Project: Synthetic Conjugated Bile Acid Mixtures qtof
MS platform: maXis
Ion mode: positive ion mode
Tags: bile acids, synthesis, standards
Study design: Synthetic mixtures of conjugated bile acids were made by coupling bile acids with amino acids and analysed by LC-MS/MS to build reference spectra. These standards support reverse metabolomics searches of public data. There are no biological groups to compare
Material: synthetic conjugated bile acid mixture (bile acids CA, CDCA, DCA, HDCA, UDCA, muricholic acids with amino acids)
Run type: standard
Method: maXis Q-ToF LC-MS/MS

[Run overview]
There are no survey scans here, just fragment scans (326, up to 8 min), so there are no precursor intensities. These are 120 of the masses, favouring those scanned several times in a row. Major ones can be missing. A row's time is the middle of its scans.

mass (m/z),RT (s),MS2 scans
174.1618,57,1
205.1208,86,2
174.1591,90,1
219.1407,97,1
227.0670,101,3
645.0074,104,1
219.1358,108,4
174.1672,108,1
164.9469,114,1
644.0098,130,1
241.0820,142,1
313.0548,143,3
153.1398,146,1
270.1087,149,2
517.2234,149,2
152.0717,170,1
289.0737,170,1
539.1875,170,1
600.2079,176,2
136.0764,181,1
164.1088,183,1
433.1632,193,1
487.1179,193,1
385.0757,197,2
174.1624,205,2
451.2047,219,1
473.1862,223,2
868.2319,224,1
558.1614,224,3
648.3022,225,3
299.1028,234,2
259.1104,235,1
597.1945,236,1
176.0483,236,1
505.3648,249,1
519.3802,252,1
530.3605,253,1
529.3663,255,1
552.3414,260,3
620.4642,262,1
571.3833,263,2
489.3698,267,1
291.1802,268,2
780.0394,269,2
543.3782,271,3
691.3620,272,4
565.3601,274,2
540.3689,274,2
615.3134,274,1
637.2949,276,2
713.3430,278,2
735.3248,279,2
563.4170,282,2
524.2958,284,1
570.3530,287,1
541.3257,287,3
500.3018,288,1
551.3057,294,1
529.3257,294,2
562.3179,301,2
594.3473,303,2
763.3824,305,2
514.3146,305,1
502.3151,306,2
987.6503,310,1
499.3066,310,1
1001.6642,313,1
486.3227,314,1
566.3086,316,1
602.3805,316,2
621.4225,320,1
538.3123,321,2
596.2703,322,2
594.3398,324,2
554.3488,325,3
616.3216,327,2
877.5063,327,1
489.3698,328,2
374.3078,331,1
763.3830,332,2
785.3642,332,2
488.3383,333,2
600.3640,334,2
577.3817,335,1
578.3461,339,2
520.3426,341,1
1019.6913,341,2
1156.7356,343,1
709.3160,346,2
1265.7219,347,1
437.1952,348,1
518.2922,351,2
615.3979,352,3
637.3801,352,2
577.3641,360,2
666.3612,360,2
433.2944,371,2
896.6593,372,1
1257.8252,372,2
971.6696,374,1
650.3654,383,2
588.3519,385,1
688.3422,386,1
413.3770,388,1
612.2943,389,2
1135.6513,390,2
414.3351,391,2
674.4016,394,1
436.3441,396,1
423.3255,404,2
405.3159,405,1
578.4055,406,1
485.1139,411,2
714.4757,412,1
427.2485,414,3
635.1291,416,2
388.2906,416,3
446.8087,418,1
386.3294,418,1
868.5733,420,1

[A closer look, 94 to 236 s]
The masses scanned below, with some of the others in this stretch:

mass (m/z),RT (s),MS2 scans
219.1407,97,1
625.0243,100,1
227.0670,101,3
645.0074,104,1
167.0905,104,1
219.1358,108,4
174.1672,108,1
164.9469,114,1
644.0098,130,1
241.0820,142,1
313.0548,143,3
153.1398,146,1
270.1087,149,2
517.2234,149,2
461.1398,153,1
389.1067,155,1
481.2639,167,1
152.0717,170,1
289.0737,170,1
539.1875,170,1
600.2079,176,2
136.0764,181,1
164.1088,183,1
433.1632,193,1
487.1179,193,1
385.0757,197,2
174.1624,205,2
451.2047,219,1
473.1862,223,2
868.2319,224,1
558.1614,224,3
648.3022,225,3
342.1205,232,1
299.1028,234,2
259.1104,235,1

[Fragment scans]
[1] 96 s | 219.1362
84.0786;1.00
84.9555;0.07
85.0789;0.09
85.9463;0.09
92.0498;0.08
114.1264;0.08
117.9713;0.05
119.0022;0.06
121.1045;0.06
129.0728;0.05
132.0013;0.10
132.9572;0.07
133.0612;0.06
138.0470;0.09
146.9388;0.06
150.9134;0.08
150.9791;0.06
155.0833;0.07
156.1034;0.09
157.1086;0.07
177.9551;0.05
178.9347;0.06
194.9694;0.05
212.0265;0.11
Ion formula C9H19N2O4+; adduct and structure open. This scan alone may not settle the call.

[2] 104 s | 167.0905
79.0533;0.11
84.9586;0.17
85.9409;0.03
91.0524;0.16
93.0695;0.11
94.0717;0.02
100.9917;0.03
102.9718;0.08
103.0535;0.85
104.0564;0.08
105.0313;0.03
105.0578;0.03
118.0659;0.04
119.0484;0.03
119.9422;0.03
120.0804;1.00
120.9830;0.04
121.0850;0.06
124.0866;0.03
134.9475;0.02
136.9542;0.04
Ion formula probably C9H12NO2+. The selected precursor is its M+1 isotope peak.

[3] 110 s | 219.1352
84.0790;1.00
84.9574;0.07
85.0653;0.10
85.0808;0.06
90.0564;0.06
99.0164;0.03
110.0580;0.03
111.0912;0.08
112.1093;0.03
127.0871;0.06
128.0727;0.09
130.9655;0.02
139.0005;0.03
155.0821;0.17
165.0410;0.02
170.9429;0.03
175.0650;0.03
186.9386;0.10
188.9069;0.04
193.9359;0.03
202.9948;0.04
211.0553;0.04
C9H19N2O4+; most likely C9H18N2O4 as [M+H]+. No structure assigned.

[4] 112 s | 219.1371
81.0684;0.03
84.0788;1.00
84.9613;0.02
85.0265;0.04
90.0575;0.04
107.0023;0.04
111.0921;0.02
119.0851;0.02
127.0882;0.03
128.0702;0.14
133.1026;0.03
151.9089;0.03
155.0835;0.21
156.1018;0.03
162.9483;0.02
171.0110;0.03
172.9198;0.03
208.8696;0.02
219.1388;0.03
Ion formula probably C9H19N2O4+. This scan alone may not settle the call.

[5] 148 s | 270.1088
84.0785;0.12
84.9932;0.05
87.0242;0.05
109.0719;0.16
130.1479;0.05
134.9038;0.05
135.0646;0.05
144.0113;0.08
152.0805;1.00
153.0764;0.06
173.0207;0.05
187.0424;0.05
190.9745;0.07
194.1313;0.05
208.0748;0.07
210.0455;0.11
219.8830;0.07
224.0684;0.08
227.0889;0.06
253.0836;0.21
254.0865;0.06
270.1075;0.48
C9H17N3NaO5+; most likely C9H17N3O5 as [M+Na]+. No structure assigned. Likely class: Carboxylic acids and derivatives. This scan alone may not settle the call.
Peak formulas, by exact mass:
  84.9932 C3HO3+
  152.0805 C5H11N3NaO+
  153.0764 C5H13O5+
  253.0836 C9H14N2NaO5+
  270.1075 precursor
Candidates for C9H17N3O5 [M+Na]+, with the chance of each:
  CC(O)C(=O)NC(CCCNC(N)=O)C(=O)O (in silico), p=0.11
  something else, p=0.89

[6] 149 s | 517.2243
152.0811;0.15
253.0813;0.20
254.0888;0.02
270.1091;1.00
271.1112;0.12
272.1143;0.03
Ion formula probably C18H34N6NaO10+.

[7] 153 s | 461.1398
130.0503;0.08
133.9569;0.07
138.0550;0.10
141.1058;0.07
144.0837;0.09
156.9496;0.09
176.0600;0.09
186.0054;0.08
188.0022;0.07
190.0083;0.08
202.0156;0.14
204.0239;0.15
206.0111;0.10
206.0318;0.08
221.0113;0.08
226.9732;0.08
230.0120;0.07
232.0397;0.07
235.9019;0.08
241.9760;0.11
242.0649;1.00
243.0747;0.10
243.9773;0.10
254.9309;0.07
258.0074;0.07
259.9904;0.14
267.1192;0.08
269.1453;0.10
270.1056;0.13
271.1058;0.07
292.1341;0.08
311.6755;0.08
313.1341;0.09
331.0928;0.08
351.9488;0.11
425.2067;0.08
Tentative formulas, best first: C22H25N2O7S+ 0.09.

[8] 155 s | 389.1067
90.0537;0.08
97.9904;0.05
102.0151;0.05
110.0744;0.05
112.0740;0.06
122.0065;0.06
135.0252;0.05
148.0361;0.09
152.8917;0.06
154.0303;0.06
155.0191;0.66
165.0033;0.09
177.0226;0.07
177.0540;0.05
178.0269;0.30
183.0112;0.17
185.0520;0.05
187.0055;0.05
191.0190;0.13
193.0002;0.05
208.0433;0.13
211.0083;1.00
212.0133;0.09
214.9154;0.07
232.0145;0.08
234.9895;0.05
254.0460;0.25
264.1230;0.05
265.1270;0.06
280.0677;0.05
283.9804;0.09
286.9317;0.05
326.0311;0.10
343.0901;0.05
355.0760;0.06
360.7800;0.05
Fragments with one fitting formula: 90.0537 C3H8NO2+.

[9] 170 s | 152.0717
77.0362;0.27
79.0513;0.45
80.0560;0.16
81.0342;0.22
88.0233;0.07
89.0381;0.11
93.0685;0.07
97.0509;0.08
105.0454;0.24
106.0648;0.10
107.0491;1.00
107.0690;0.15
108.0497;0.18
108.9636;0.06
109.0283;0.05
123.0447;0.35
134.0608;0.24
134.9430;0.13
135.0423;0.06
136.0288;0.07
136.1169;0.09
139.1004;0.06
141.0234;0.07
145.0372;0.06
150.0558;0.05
Ion formula C8H10NO2+; adduct and structure open.
Peak formulas, by exact mass:
  81.0342 C5H5O+
  89.0381 C7H5+
  106.0648 C7H8N+
  107.0491 C7H7O+
  109.0283 C6H5O2+
  123.0447 C7H7O2+
  134.0608 C8H8NO+

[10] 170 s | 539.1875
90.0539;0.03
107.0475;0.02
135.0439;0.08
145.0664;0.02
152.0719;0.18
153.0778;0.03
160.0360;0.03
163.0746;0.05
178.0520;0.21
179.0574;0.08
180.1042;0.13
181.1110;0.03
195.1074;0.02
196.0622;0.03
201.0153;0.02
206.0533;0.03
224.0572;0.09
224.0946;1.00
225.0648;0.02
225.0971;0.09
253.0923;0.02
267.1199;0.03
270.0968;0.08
Tentative formulas, best first: C24H31N2O12+ 0.09.

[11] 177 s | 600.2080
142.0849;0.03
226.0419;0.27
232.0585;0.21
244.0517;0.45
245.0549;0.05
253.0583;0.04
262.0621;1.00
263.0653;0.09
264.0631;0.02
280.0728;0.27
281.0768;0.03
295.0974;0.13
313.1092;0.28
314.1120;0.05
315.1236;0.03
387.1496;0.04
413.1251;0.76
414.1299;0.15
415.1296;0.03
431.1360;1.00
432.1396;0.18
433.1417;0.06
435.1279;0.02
Tentative formulas, best first: C30H34NO12+ 0.22.

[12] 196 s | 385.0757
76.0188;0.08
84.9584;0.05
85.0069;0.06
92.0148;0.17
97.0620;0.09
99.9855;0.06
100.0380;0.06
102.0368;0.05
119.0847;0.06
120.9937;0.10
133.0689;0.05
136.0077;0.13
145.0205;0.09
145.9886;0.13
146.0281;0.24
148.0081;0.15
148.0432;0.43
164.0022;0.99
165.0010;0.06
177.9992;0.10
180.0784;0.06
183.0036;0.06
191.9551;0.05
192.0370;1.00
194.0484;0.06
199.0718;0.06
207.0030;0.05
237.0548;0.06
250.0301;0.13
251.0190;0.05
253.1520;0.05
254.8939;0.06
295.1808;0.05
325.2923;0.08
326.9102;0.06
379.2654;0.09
Tentatively CCOC(=O)NC(CSSCC(NC(=O)OCC)C(=O)O)C(=O)O (C12H20N2O8S2, [M+H]+). Likely class: Carboxylic acids and derivatives. This scan alone may not settle the call.
Peak formulas, by exact mass:
  99.9855 C3H2NOS+
  100.0380 C4H6NO2+
  102.0368 C4H8NS+
  119.0847 C9H11+
  133.0689 C6H13OS+
  136.0077 C3H6NO3S+
  146.0281 C5H8NO2S+
  148.0081 C4H6NO3S+
  148.0432 C5H10NO2S+
  164.0022 C4H6NO4S+
  165.0010 C8H5O2S+
  194.0484 C6H12NO4S+
  199.0718 C8H11N2O4+
  251.0190 C7H11N2O4S2+
Candidates for C12H20N2O8S2 [M+H]+, with the chance of each:
  CCOC(=O)NC(CSSCC(NC(=O)OCC)C(=O)O)C(=O)O, p=0.68
  something else, p=0.32

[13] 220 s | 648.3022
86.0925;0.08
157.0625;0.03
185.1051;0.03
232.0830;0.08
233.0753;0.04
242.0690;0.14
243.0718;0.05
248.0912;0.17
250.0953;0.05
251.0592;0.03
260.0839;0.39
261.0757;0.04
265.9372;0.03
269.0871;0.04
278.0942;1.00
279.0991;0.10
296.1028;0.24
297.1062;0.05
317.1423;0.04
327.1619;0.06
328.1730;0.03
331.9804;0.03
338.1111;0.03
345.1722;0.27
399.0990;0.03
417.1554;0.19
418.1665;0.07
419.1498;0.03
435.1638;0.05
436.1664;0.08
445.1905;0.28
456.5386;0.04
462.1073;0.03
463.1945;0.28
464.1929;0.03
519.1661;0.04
Tentative formulas, best first: C33H46NO12+ 0.11.

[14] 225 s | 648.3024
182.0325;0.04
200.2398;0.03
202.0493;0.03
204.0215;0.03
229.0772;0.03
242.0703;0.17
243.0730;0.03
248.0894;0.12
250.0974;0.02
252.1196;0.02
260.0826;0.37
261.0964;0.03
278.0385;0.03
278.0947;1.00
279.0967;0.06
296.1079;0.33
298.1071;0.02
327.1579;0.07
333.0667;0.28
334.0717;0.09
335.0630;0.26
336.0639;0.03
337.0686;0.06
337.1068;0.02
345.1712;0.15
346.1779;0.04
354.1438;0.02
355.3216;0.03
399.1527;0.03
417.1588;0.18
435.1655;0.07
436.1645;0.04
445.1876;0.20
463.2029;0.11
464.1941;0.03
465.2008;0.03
Tentative formulas, best first: C33H46NO12+ 0.23.

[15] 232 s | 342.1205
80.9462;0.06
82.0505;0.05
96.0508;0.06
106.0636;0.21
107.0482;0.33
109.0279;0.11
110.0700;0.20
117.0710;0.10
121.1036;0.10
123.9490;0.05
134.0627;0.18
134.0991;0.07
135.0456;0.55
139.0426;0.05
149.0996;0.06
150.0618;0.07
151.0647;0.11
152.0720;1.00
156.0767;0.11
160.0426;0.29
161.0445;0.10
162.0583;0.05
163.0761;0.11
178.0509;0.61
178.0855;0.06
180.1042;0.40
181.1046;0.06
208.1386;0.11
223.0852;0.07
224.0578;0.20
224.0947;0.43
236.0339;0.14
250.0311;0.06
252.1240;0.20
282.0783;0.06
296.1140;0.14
Precursor loses CH2O2 to 296.1140. Fragments with one fitting formula: 121.1036 C9H13+.

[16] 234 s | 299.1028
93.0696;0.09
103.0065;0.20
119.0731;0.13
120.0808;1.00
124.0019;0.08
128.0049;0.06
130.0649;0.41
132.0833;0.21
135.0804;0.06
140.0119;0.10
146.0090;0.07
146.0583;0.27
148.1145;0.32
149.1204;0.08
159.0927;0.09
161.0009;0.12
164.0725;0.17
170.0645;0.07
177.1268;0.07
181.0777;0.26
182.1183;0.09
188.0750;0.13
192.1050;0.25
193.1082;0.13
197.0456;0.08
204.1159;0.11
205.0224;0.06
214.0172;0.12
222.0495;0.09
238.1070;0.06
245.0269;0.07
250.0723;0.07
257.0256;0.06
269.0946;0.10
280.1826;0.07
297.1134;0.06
Unknown.

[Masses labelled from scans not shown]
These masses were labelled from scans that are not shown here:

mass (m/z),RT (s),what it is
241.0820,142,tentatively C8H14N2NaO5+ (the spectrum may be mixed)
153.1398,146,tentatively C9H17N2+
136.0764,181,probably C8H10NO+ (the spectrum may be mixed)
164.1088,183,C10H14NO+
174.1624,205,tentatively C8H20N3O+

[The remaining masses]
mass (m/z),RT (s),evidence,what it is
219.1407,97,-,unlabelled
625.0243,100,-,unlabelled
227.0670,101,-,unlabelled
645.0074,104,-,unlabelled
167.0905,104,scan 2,perhaps an isotope peak of C9H12NO2+
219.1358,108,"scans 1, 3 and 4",probably C9H18N2O4 [M+H]+
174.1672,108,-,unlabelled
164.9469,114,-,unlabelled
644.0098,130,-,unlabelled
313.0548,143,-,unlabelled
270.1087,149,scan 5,probably C9H17N3O5 [M+Na]+
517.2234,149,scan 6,tentatively C18H34N6NaO10+
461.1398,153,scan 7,unlabelled
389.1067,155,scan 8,unlabelled
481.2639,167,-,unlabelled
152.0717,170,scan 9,C8H10NO2+
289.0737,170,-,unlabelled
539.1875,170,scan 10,unlabelled
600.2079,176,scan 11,unlabelled
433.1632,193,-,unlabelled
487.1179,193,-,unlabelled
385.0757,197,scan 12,"tentatively CCOC(=O)NC(CSSCC(NC(=O)OCC)C(=O)O)C(=O)O, C12H20N2O8S2 [M+H]+"
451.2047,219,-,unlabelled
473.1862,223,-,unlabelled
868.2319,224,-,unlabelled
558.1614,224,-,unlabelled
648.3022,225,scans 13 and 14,unlabelled
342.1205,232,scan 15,unlabelled
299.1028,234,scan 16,unlabelled
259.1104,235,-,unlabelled